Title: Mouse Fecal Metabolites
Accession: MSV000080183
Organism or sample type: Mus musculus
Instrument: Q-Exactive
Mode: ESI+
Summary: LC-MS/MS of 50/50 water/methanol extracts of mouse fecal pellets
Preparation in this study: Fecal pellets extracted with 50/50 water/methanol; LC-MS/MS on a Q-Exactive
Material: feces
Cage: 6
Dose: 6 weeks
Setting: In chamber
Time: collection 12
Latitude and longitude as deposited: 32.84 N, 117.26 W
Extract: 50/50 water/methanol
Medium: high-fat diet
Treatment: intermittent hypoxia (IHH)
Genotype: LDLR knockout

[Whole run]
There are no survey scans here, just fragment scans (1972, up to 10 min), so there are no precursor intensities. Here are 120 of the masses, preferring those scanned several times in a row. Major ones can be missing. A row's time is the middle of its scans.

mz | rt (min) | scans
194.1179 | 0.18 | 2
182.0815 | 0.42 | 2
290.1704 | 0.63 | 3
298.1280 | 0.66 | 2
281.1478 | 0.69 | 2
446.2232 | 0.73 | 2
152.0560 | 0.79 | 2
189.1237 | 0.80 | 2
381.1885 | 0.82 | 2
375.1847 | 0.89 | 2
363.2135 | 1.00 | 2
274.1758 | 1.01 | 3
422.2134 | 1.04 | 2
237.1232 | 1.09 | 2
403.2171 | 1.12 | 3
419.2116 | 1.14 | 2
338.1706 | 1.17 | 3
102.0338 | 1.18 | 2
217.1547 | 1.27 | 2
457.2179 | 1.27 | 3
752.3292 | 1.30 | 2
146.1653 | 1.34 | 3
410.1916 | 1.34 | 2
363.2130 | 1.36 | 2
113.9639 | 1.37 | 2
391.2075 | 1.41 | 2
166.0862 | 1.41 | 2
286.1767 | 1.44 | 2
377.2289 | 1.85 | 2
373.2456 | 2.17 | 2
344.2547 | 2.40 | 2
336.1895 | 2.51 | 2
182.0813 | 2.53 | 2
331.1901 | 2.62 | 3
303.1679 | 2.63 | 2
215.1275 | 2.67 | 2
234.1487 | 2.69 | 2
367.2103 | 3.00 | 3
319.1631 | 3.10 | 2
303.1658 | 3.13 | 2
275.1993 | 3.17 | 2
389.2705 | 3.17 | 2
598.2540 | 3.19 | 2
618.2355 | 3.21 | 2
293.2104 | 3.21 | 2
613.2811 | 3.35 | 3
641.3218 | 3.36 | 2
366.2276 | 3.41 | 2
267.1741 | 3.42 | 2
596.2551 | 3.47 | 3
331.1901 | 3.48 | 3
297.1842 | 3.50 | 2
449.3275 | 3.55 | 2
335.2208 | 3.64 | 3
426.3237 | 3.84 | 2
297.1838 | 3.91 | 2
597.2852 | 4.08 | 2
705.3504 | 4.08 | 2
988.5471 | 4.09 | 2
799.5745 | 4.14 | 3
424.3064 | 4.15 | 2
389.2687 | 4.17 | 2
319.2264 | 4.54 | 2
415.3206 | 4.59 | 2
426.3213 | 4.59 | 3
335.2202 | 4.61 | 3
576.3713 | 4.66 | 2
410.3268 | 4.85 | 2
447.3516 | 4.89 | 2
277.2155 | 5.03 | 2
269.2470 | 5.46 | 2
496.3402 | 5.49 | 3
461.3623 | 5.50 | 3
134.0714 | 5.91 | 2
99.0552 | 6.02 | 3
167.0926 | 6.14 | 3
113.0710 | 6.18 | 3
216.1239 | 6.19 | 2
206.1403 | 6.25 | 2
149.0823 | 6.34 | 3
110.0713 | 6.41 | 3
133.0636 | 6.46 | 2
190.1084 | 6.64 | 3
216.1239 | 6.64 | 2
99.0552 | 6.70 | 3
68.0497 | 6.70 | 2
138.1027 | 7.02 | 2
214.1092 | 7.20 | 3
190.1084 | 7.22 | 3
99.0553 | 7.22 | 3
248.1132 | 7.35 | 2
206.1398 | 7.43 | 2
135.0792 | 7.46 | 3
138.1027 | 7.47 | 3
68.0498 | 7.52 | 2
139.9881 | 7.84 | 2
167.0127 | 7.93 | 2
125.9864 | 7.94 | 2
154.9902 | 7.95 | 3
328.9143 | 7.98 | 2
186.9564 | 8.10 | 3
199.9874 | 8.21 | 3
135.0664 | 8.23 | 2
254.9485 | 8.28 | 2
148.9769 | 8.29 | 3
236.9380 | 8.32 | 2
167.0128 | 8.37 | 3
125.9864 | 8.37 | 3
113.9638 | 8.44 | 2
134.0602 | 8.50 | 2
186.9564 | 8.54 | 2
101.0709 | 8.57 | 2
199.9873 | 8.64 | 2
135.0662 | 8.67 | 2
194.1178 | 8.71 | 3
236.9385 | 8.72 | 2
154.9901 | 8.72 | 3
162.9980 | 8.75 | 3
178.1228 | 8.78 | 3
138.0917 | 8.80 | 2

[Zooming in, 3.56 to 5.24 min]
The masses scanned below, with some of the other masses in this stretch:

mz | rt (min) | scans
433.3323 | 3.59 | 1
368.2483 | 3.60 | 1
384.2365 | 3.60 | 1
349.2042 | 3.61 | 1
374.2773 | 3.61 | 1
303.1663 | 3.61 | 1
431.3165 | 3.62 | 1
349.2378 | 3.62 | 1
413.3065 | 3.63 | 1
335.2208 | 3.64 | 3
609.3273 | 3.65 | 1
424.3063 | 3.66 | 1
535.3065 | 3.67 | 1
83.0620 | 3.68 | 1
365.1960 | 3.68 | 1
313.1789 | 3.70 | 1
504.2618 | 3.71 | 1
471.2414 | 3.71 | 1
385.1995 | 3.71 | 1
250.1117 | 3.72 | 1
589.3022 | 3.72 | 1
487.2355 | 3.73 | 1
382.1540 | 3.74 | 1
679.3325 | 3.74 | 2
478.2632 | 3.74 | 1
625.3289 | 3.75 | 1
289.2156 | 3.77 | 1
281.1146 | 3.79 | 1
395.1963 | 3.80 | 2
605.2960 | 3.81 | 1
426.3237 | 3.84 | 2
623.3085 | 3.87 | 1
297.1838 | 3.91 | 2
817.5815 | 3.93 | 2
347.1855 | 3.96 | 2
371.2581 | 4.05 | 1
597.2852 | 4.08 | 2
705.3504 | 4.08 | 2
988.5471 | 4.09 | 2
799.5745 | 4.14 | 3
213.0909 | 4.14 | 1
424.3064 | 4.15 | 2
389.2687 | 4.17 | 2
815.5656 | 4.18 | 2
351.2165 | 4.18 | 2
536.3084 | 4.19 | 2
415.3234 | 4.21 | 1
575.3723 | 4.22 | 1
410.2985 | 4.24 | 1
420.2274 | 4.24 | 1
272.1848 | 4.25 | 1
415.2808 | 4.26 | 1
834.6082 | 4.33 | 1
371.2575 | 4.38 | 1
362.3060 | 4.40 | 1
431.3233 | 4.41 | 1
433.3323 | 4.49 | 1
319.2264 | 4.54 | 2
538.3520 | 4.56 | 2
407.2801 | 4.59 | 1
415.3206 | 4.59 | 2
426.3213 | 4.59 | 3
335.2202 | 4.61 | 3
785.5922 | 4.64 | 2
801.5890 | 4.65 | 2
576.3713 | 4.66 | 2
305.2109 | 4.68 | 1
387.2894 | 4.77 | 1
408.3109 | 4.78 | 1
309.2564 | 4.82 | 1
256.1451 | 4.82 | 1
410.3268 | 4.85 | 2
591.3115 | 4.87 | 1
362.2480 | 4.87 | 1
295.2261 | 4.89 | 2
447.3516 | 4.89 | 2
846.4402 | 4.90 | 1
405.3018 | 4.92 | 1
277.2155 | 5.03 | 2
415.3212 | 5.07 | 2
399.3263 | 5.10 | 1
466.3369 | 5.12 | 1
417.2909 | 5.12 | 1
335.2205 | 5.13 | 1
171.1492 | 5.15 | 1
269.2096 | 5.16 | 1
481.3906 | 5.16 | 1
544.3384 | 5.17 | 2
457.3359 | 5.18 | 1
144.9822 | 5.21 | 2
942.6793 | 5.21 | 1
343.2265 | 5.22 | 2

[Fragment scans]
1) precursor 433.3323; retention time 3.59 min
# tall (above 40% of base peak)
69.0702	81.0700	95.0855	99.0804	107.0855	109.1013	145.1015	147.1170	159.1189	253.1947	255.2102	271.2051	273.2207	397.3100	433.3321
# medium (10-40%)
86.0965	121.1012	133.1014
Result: Neutral losses: 2 H2O to 397.3100. Fragments with one fitting formula: 147.1170 C11H15+, 145.1015 C11H13+, 133.1014 C10H13+, 121.1012 C9H13+, 109.1013 C8H13+, 107.0855 C8H11+, 95.0855 C7H11+, 86.0965 C5H12N+, 81.0700 C6H9+, 69.0702 C5H9+.

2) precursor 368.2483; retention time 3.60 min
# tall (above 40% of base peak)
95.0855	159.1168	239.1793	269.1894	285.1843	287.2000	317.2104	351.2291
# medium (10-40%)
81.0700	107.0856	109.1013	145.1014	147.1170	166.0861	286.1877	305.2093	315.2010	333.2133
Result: Neutral losses: H2O + NH3 to 333.2133. Fragments with one fitting formula: 159.1168 C12H15+, 147.1170 C11H15+, 145.1014 C11H13+, 109.1013 C8H13+, 107.0856 C8H11+, 95.0855 C7H11+, 81.0700 C6H9+.

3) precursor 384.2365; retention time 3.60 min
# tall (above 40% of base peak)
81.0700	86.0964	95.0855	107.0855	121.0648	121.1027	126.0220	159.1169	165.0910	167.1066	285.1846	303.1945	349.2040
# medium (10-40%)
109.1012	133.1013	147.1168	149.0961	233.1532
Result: Best ion formula, uncertain: C20H34NO6+. Confidence 0.78.
Annotated peaks: 81.0700: C6H9+ | 95.0855: C7H11+ | 107.0855: C8H11+ | 109.1012: C8H13+ | 121.0648: C8H9O+ | 133.1013: C10H13+ | 147.1168: C11H15+ | 149.0961: C10H13O+ | 159.1169: C12H15+ | 165.0910: C10H13O2+ | 167.1066: C10H15O2+ | 233.1532: C15H21O2+ (C5H13NO4 lost) | 285.1846: C19H25O2+ | 303.1945: C19H27O3+

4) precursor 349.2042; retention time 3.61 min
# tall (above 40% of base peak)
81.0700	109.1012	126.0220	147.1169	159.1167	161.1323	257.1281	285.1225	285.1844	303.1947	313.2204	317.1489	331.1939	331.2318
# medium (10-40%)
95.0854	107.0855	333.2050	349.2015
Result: Neutral losses: H2O to 331.1939. Fragments with one fitting formula: 161.1323 C12H17+, 159.1167 C12H15+, 147.1169 C11H15+, 109.1012 C8H13+, 107.0855 C8H11+, 95.0854 C7H11+, 81.0700 C6H9+.

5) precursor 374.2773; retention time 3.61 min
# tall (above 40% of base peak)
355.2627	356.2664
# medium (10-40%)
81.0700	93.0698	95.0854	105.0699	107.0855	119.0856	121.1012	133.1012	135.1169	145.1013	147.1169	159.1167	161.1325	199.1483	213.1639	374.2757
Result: The ion is C24H37O3+. What was isolated is the M+1 isotope of that ion. Confidence 0.98.

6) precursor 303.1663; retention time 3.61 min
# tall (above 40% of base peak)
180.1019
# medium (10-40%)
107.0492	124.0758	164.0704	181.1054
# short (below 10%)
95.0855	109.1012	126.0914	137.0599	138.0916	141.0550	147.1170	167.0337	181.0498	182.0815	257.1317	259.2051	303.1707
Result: Ranked ion formulas (unconfirmed): C12H23N4O5+ 0.14.

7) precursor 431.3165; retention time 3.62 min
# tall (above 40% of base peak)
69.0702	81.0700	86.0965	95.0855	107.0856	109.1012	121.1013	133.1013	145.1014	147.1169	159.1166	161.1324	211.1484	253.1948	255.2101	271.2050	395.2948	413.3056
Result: Neutral losses: H2O to 413.3056, 2 H2O to 395.2948. Fragments with one fitting formula: 161.1324 C12H17+, 159.1166 C12H15+, 147.1169 C11H15+, 145.1014 C11H13+, 133.1013 C10H13+, 121.1013 C9H13+, 109.1012 C8H13+, 107.0856 C8H11+, 95.0855 C7H11+, 86.0965 C5H12N+, 81.0700 C6H9+, 69.0702 C5H9+.

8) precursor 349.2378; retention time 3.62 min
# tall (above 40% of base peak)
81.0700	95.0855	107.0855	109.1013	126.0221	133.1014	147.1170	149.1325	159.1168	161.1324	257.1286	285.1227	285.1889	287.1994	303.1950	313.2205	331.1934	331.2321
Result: Ion C21H33O4+, likely [M+H]+ of C21H32O4; structure open. Confidence 0.72.
Candidates for C21H32O4 [M+H]+, with the chance of each: Alfadolone, CC12CC(=O)C3C(CCC4CC(O)CCC43C)C1CCC2C(=O)CO: 0.39 | CC(=O)C1(O)CCC2C3CCC4CC(O)CCC4(C)C3C(=O)CC21C: 0.10 | none of these: 0.51
Annotated peaks: 81.0700: C6H9+ | 95.0855: C7H11+ | 107.0855: C8H11+ | 109.1013: C8H13+ | 133.1014: C10H13+ | 147.1170: C11H15+ | 149.1325: C11H17+ | 159.1168: C12H15+ (C9H18O4 lost) | 161.1324: C12H17+ (C9H16O4 lost) | 287.1994: C19H27O2+ (C2H6O2 lost) | 303.1950: C19H27O3+ (C2H6O lost)

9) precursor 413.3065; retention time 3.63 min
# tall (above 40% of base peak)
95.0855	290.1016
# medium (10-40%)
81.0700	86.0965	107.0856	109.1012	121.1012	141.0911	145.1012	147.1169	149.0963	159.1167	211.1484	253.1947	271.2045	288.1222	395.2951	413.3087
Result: Neutral losses: H2O to 395.2951. Fragments with one fitting formula: 159.1167 C12H15+, 147.1169 C11H15+, 145.1012 C11H13+, 121.1012 C9H13+, 109.1012 C8H13+, 107.0856 C8H11+, 95.0855 C7H11+, 86.0965 C5H12N+, 81.0700 C6H9+.

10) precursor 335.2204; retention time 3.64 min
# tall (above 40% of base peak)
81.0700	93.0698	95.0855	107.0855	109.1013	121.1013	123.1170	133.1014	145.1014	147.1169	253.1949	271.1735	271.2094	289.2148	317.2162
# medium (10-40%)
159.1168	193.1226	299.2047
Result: Ion C20H31O4+, likely [M+H]+ of C20H30O4; structure open. Confidence 0.89.
Candidates for C20H30O4 [M+H]+, with the chance of each: C=CC1(C)CC(O)C2(CCC3C(C)(C(=O)O)CCCC3(C)C2=O)C1: 0.09 | CC1(C(=O)O)CCCC2(C)C3CCC4CC3(CCC12)CC4C(=O)O: 0.03 | none of these: 0.88
Annotated peaks: 81.0700: C6H9+ | 93.0698: C7H9+ | 95.0855: C7H11+ | 107.0855: C8H11+ | 109.1013: C8H13+ | 121.1013: C9H13+ | 123.1170: C9H15+ | 133.1014: C10H13+ | 145.1014: C11H13+ (C9H18O4 lost) | 147.1169: C11H15+ (C9H16O4 lost) | 159.1168: C12H15+ (C8H16O4 lost) | 193.1226: C12H17O2+ (C8H14O2 lost) | 253.1949: C19H25+ | 289.2148: C19H29O2+ (CH2O2 lost)

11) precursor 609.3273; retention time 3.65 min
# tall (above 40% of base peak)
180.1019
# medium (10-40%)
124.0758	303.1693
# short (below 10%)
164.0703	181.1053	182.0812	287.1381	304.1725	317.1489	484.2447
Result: Best ion formula, uncertain: C33H45N4O7+. Confidence 0.87. Likely class: Tetrapyrroles and derivatives.
Annotated peaks: 124.0758: C7H10NO+ | 180.1019: C10H14NO2+ | 303.1693: C17H23N2O3+

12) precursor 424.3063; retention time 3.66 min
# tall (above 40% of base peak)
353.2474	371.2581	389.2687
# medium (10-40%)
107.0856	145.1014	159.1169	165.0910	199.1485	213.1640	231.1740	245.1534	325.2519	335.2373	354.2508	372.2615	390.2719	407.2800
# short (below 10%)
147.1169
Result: Likely 3-alpha-7-beta-12-keto, CC(CCC(=O)O)C1CCC2C3C(O)CC4CC(O)CCC4(C)C3CC(=O)C12C or a close isomer (C24H38O5, [M+NH4]+). Confidence 0.85. Likely class: Steroids and steroid derivatives.
Candidates for C24H38O5 [M+NH4]+, with the chance of each: 3-alpha-7-beta-12-keto, CC(CCC(=O)O)C1CCC2C3C(O)CC4CC(O)CCC4(C)C3CC(=O)C12C: 0.47 | CC(CCC(=O)O)C1CCC2C3C(=O)C(O)C4CC(O)CCC4(C)C3CCC12C: 0.05 | 3alpha,12beta-Dihydroxy-11-oxo-5beta-cholan-24-oic Acid, CC(CCC(=O)O)C1CCC2C3CCC4CC(O)CCC4(C)C3C(=O)C(O)C12C: 0.04 | CC(CCC(=O)O)C1CCC2C3OC(=O)CC4CC(O)CCC4(C)C3CCC12C: 0.03 | CC(CCC(=O)O)C1CC(=O)C2C3CCC4CC(O)CCC4(C)C3CC(O)C12C: 0.03 | none of these: 0.38
Annotated peaks: 107.0856: C8H11+ | 145.1014: C11H13+ | 147.1169: C11H15+ | 159.1169: C12H15+ | 165.0910: C10H13O2+ | 199.1485: C15H19+ | 213.1640: C16H21+ | 231.1740: C16H23O+ (C8H19NO4 lost) | 325.2519: C23H33O+ | 335.2373: C24H31O+ | 353.2474: C24H33O2+ | 371.2581: C24H35O3+ (2 H2O + NH3 lost) | 389.2687: C24H37O4+ (H2O + NH3 lost) | 407.2800: C24H39O5+ (NH3 lost)

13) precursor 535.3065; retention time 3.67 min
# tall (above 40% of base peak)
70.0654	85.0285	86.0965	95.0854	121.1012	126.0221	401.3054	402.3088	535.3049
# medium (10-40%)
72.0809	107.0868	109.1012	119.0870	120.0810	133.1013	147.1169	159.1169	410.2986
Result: Best ion formula, uncertain: C25H47N2O8S+. This scan alone may not settle the call. Confidence 0.67.
Candidates for C25H46N2O8S [M+H]+, with the chance of each: C[N+](C)(C)CC(CC(=O)[O-])OC(=O)CCCCCCCC=CCCCCCC(=O)NCCS(=O)(=O)O (in silico): 0.12 | none of these: 0.88
Annotated peaks: 70.0654: C4H8N+ | 72.0809: C4H10N+ | 85.0285: C4H5O2+ | 86.0965: C5H12N+ | 95.0854: C7H11+ | 109.1012: C8H13+ | 120.0810: C8H10N+ | 121.1012: C9H13+ | 126.0221: C2H8NO3S+ | 133.1013: C10H13+ | 147.1169: C11H15+ | 159.1169: C12H15+ | 535.3049: precursor

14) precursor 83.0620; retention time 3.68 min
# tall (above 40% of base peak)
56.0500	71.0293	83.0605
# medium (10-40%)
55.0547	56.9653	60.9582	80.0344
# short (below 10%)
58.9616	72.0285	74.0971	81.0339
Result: Ion C4H7N2+, likely [M+H]+ of C4H6N2; structure open.

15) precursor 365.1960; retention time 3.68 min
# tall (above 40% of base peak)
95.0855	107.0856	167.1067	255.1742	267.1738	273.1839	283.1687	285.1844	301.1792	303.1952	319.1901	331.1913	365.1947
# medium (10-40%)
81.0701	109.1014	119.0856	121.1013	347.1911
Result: Neutral losses: CH2O2 to 319.1901, CH2O2 + H2O to 301.1792. Fragments with one fitting formula: 121.1013 C9H13+, 119.0856 C9H11+, 109.1014 C8H13+, 107.0856 C8H11+, 95.0855 C7H11+, 81.0701 C6H9+. Ranked ion formulas (unconfirmed): C21H25N4O2+ 0.21.

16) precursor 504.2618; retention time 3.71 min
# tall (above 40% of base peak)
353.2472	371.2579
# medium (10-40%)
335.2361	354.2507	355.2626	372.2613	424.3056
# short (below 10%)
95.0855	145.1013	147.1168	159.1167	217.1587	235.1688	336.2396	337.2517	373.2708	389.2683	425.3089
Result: The ion is C24H42NO8S+. This scan alone may not settle the call.

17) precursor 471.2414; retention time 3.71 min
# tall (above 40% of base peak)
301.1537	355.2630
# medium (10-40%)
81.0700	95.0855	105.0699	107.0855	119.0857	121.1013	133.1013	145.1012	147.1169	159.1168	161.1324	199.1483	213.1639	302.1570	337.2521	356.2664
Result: Best ion formula, uncertain: C24H39O7S+. Confidence 0.74. Likely class: Steroids and steroid derivatives.
Annotated peaks: 81.0700: C6H9+ | 95.0855: C7H11+ | 105.0699: C8H9+ | 107.0855: C8H11+ | 119.0857: C9H11+ | 121.1013: C9H13+ | 133.1013: C10H13+ | 145.1012: C11H13+ | 147.1169: C11H15+ | 159.1168: C12H15+ | 161.1324: C12H17+ | 199.1483: C15H19+ | 213.1639: C16H21+

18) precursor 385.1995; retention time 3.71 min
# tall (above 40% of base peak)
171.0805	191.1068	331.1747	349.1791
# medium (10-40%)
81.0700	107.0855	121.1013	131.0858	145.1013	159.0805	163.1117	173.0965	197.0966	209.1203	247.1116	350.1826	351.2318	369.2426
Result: Best ion formula, uncertain: C23H29O5+. Confidence 0.90.
Annotated peaks: 81.0700: C6H9+ | 107.0855: C8H11+ | 121.1013: C9H13+ | 131.0858: C10H11+ | 145.1013: C11H13+ | 159.0805: C11H11O+ | 163.1117: C11H15O+ | 171.0805: C12H11O+ | 173.0965: C12H13O+ | 191.1068: C12H15O2+ (C11H14O3 lost) | 197.0966: C14H13O+ (C9H16O4 lost) | 349.1791: C23H25O3+ (2 H2O lost)

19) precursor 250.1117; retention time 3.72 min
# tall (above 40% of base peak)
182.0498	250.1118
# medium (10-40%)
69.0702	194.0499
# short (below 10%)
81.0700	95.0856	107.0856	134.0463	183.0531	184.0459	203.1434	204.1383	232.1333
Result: Tentatively N-(3-methylbut-2-enyl)-2-methylsulfanyl-7H-purin-6-amine, CSc1nc(NCC=C(C)C)c2[nH]cnc2n1 (C11H15N5S, [M+H]+). Confidence 0.67. Likely class: Imidazopyrimidines.
Candidates for C11H15N5S [M+H]+, with the chance of each: N-(3-methylbut-2-enyl)-2-methylsulfanyl-7H-purin-6-amine, CSc1nc(NCC=C(C)C)c2[nH]cnc2n1: 0.67 | none of these: 0.33
Annotated peaks: 69.0702: C5H9+ (C6H7N5S lost) | 182.0498: C6H8N5S+ (C5H8 lost) | 194.0499: C7H8N5S+ (C4H8 lost) | 250.1118: precursor

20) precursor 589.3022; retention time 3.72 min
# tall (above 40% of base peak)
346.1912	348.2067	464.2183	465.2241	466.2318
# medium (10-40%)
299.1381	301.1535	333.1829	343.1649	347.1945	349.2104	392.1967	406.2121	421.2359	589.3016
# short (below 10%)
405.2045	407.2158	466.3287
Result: Ion C33H41N4O6+, likely [M+H]+ of C33H40N4O6; structure open. Confidence 0.86. Likely class: Tetrapyrroles and derivatives.
Candidates for C33H40N4O6 [M+H]+, with the chance of each: CC=C1C(=CC2=NC(=Cc3[nH]c(CC4NC(=O)C(CC)=C4C)c(C)c3CCC(=O)O)C(CCC(=O)O)=C2C)NC(=O)C1C (in silico): 0.13 | none of these: 0.87
Annotated peaks: 299.1381: C17H19N2O3+ | 301.1535: C17H21N2O3+ | 343.1649: C19H23N2O4+ | 346.1912: C22H24N3O+ | 348.2067: C22H26N3O+ | 392.1967: C23H26N3O3+ (C10H15NO3 lost) | 406.2121: C24H28N3O3+ (C9H13NO3 lost) | 464.2183: C26H30N3O5+ (C7H11NO lost) | 465.2241: C28H33O6+ (C5H8N4 lost) | 466.2318: C26H32N3O5+ (C7H9NO lost) | 589.3016: precursor

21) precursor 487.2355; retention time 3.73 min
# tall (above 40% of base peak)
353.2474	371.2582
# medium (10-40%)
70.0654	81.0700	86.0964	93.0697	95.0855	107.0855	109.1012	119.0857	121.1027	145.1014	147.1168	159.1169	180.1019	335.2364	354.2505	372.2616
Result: Fragments with one fitting formula: 159.1169 C12H15+, 147.1168 C11H15+, 145.1014 C11H13+, 119.0857 C9H11+, 109.1012 C8H13+, 107.0855 C8H11+, 95.0855 C7H11+, 93.0697 C7H9+, 86.0964 C5H12N+, 81.0700 C6H9+, 70.0654 C4H8N+.

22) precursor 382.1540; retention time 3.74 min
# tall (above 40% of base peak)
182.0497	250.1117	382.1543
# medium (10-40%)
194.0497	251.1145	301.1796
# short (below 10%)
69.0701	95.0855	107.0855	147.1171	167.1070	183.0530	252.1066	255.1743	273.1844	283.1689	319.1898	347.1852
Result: [M+H]+ of C16H23N5O4S, probably CSc1nc(NCC=C(C)C)c2ncn(C3OC(CO)C(O)C3O)c2n1. Confidence 0.72. Likely class: Purine nucleosides.
Candidates for C16H23N5O4S [M+H]+, with the chance of each: CSc1nc(NCC=C(C)C)c2ncn(C3OC(CO)C(O)C3O)c2n1: 0.72 | none of these: 0.28
Annotated peaks: 182.0497: C6H8N5S+ | 194.0497: C7H8N5S+ (C9H16O4 lost) | 250.1117: C11H16N5S+ (C5H8O4 lost) | 382.1543: precursor

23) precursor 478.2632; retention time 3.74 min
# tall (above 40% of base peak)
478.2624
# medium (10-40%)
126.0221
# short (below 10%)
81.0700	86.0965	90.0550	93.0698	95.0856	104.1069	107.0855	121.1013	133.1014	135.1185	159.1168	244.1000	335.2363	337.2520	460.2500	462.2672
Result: The ion is C26H40NO5S+. Confidence 0.96. Likely class: Steroids and steroid derivatives. This scan alone may not settle the call.
Annotated peaks: 81.0700: C6H9+ | 86.0965: C5H12N+ | 90.0550: C3H8NO2+ | 93.0698: C7H9+ | 95.0856: C7H11+ | 104.1069: C5H14NO+ | 107.0855: C8H11+ | 121.1013: C9H13+ | 126.0221: C2H8NO3S+ | 133.1014: C10H13+ | 159.1168: C12H15+ | 244.1000: C11H18NO3S+ | 335.2363: C24H31O+ | 337.2520: C24H33O+ (C2H7NO4S lost) | 460.2500: C26H38NO4S+ (H2O lost) | 478.2624: precursor

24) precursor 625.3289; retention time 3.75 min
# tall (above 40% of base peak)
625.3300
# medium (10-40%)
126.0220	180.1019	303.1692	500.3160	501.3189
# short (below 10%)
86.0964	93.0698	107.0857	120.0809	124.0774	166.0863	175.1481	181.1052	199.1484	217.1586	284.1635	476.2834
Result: Fragments with one fitting formula: 120.0809 C8H10N+, 107.0857 C8H11+, 93.0698 C7H9+, 86.0964 C5H12N+.

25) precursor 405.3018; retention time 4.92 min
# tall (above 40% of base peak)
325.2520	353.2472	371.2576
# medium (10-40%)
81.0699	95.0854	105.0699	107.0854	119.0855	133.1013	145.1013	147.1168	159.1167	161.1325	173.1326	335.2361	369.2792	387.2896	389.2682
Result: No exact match. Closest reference: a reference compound, CC(CCC(=O)O)C1CCC2C3C(=O)C(O)C4CC(O)CCC4(C)C3CCC12C ([M+H]+ 407.2792), shifted by -1.9793 (+CH2 -O). (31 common, 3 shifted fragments) Formula C25H40O4, [M+H]+. The link is tentative.
Annotated peaks: 81.0699: C6H9+ | 95.0854: C7H11+ | 105.0699: C8H9+ | 107.0854: C8H11+ | 119.0855: C9H11+ | 133.1013: C10H13+ | 145.1013: C11H13+ | 147.1168: C11H15+ | 159.1167: C12H15+ | 161.1325: C12H17+ | 173.1326: C13H17+ | 325.2520: C23H33O+ | 335.2361: C24H31O+ | 353.2472: C24H33O2+ | 369.2792: C25H37O2+ (2 H2O lost) | 371.2576: C24H35O3+ | 387.2896: C25H39O3+ (H2O lost) | 389.2682: C24H37O4+ (CH4 lost)

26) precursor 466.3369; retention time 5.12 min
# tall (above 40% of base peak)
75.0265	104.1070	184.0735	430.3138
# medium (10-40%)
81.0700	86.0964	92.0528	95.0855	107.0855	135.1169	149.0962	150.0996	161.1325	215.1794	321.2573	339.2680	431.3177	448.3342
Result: Fragments with one fitting formula: 161.1325 C12H17+, 135.1169 C10H15+, 107.0855 C8H11+, 104.1070 C5H14NO+, 95.0855 C7H11+, 86.0964 C5H12N+, 81.0700 C6H9+. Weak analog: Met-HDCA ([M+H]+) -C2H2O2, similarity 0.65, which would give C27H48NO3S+.

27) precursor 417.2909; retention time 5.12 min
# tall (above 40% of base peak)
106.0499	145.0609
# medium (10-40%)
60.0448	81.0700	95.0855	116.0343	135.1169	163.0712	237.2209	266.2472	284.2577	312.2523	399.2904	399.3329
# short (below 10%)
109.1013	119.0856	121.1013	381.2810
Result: Fragments with one fitting formula: 135.1169 C10H15+, 121.1013 C9H13+, 119.0856 C9H11+, 116.0343 C4H6NO3+, 109.1013 C8H13+, 106.0499 C3H8NO3+, 95.0855 C7H11+, 81.0700 C6H9+, 60.0448 C2H6NO+.

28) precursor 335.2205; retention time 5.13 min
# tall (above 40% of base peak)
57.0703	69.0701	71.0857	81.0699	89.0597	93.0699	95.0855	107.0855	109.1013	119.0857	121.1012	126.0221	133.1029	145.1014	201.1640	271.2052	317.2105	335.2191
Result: Neutral losses: H2O to 317.2105, CH2O2 + H2O to 271.2052. Fragments with one fitting formula: 145.1014 C11H13+, 121.1012 C9H13+, 119.0857 C9H11+, 109.1013 C8H13+, 107.0855 C8H11+, 95.0855 C7H11+, 93.0699 C7H9+, 89.0597 C4H9O2+, 81.0699 C6H9+, 71.0857 C5H11+, 69.0701 C5H9+, 57.0703 C4H9+.

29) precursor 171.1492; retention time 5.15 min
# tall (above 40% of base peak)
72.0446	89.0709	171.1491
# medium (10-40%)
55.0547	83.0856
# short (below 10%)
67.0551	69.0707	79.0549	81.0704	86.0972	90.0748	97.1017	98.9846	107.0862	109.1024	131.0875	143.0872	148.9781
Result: Ion C9H19N2O+, likely [M+H]+ of C9H18N2O; structure open. Confidence 0.88.
Candidates for C9H18N2O [M+H]+, with the chance of each: 3-Cyclohexyl-1,1-dimethylurea, CN(C)C(=O)NC1CCCCC1: 0.16 | none of these: 0.84
Annotated peaks: 55.0547: C4H7+ (C5H12N2O lost) | 67.0551: C5H7+ (C4H12N2O lost) | 69.0707: C5H9+ (C4H10N2O lost) | 72.0446: C3H6NO+ (C6H13N lost) | 83.0856: C6H11+ (C3H8N2O lost) | 86.0972: C5H12N+ (C4H7NO lost) | 89.0709: C3H9N2O+ (C6H10 lost) | 171.1491: precursor

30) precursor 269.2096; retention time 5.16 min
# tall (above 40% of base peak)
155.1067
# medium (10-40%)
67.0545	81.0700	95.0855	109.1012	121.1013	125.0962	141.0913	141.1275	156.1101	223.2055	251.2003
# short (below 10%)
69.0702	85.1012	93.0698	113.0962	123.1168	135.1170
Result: Tentatively the lipid FA 16:2;O (C16H28O3, [M+H]+). Confidence 0.54.
Annotated peaks: 67.0545: C5H7+ | 69.0702: C5H9+ | 81.0700: C6H9+ (C10H20O3 lost) | 85.1012: C6H13+ (C10H16O3 lost) | 93.0698: C7H9+ (C9H20O3 lost) | 95.0855: C7H11+ (C9H18O3 lost) | 109.1012: C8H13+ (C8H16O3 lost) | 113.0962: C7H13O+ (C9H16O2 lost) | 121.1013: C9H13+ (C7H16O3 lost) | 123.1168: C9H15+ (C7H14O3 lost) | 125.0962: C8H13O+ (C8H16O2 lost) | 135.1170: C10H15+ (C6H14O3 lost) | 141.0913: C8H13O2+ (C8H16O lost) | 141.1275: C9H17O+ (C7H12O2 lost) | 155.1067: C9H15O2+ (C7H14O lost) | 223.2055: C15H27O+ (CH2O2 lost) | 251.2003: C16H27O2+ (H2O lost)

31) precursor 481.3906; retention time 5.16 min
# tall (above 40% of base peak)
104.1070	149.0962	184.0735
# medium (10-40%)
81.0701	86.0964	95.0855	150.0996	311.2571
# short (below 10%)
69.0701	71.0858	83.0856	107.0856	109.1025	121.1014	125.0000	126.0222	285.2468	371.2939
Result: Fragments with one fitting formula: 121.1014 C9H13+, 107.0856 C8H11+, 104.1070 C5H14NO+, 95.0855 C7H11+, 86.0964 C5H12N+, 83.0856 C6H11+, 81.0701 C6H9+, 71.0858 C5H11+, 69.0701 C5H9+.

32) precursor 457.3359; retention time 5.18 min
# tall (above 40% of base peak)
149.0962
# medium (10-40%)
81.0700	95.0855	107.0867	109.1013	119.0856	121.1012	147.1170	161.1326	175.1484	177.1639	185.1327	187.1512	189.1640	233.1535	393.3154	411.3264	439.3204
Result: Fragments with one fitting formula: 161.1326 C12H17+, 147.1170 C11H15+, 121.1012 C9H13+, 119.0856 C9H11+, 109.1013 C8H13+, 95.0855 C7H11+, 81.0700 C6H9+.

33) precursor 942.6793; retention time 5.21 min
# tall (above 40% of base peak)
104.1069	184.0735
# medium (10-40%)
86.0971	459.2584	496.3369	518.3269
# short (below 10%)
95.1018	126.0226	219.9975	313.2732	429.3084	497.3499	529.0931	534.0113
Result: Fragments with one fitting formula: 104.1069 C5H14NO+, 86.0971 C5H12N+.

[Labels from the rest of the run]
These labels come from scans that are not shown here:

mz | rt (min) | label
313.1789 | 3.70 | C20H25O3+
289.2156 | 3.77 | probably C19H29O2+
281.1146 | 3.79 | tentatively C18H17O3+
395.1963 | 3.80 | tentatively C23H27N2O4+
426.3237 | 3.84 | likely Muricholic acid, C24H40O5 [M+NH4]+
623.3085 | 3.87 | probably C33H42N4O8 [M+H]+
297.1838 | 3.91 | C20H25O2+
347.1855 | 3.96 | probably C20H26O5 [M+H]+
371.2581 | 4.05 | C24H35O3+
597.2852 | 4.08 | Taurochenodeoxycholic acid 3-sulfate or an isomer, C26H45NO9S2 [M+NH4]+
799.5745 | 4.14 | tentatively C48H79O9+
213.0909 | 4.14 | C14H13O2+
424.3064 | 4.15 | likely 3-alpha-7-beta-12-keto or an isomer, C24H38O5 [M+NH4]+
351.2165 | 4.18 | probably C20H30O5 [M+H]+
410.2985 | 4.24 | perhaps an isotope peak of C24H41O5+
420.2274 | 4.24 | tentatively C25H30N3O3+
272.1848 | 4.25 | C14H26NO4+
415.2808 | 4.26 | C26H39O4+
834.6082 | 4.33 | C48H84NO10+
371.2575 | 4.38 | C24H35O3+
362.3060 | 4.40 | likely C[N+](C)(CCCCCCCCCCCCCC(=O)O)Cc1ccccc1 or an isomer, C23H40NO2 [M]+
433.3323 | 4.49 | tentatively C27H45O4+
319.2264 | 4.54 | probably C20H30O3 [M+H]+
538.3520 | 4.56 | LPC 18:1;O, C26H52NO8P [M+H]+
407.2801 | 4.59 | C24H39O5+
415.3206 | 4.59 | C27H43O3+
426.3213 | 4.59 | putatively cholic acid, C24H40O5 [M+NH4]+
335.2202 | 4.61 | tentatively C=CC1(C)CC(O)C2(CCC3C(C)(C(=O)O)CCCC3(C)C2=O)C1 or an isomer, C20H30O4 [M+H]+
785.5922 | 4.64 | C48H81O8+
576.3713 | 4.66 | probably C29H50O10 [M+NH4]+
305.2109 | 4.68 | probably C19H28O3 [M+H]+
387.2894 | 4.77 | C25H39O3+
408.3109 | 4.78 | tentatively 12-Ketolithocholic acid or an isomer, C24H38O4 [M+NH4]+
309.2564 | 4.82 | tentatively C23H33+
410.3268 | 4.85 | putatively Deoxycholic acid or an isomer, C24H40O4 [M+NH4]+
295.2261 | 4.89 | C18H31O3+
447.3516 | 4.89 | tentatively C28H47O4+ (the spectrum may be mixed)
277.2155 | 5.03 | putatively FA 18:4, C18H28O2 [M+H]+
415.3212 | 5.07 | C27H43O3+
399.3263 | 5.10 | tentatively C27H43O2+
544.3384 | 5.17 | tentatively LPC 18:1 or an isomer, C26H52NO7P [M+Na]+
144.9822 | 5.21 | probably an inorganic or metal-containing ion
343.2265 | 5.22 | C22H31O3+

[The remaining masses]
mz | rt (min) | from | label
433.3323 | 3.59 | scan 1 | unknown
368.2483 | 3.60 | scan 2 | unknown
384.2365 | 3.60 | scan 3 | tentatively C20H34NO6+
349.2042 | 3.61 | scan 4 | unknown
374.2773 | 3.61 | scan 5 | perhaps an isotope peak of C24H37O3+
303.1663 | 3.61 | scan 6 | unknown
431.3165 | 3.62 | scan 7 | unknown
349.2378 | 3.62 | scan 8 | probably C21H32O4 [M+H]+
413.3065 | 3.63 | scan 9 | unknown
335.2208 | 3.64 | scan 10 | probably C20H30O4 [M+H]+
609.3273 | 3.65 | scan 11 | tentatively C33H45N4O7+
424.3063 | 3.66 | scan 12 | likely 3-alpha-7-beta-12-keto or an isomer, C24H38O5 [M+NH4]+
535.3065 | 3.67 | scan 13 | tentatively C25H47N2O8S+
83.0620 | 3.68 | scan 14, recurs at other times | probably C4H6N2 [M+H]+ (perhaps background, or a peak's tail)
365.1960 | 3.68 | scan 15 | unknown
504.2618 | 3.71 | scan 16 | probably C24H42NO8S+
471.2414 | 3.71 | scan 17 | tentatively C24H39O7S+
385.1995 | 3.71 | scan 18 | tentatively C23H29O5+
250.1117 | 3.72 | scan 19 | tentatively N-(3-methylbut-2-enyl)-2-methylsulfanyl-7H-purin-6-amine, C11H15N5S [M+H]+
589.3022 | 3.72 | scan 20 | probably C33H40N4O6 [M+H]+
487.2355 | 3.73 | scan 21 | unknown
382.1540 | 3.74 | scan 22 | likely CSc1nc(NCC=C(C)C)c2ncn(C3OC(CO)C(O)C3O)c2n1, C16H23N5O4S [M+H]+
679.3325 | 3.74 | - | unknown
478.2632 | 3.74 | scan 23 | probably C26H40NO5S+
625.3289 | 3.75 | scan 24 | unknown
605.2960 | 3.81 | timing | probably [M+H-H2O]+ of the molecule that gives 623.3085 (C33H42N4O8)
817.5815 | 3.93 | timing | probably [2M+H]+ of the molecule that gives 426.3237 (likely Muricholic acid)
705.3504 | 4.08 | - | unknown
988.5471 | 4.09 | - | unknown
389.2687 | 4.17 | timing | probably [M+H-H2O]+ of the molecule that gives 424.3064 (likely 3-alpha-7-beta-12-keto or an isomer)
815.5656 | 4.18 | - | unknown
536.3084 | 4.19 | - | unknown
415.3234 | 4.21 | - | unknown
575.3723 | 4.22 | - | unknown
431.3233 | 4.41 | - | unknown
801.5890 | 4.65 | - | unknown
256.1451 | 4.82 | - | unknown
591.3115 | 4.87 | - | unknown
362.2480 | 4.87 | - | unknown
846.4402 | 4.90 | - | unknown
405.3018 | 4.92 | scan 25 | probably C25H40O4 [M+H]+
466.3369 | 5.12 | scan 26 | unknown
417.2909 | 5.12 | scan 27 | unknown
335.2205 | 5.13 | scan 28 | unknown
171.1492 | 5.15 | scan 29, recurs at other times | probably C9H18N2O [M+H]+ (perhaps background, or a peak's tail)
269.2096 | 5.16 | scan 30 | tentatively FA 16:2;O, C16H28O3 [M+H]+
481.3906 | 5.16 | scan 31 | unknown
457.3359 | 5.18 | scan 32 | unknown
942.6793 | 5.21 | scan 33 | unknown

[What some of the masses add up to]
- At 3.84 min, 2 masses probably come from one molecule, likely Muricholic acid (C24H40O5): 426.3237 [M+NH4]+ and 817.5815 [2M+H]+.
- At 3.87 min, 2 masses probably come from one molecule, C33H42N4O8: 623.3085 [M+H]+ and 605.2960 [M+H-H2O]+.
- At 4.15 min, 2 masses probably come from one molecule, likely 3-alpha-7-beta-12-keto or an isomer (C24H38O5): 424.3064 [M+NH4]+ and 389.2687 [M+H-H2O]+.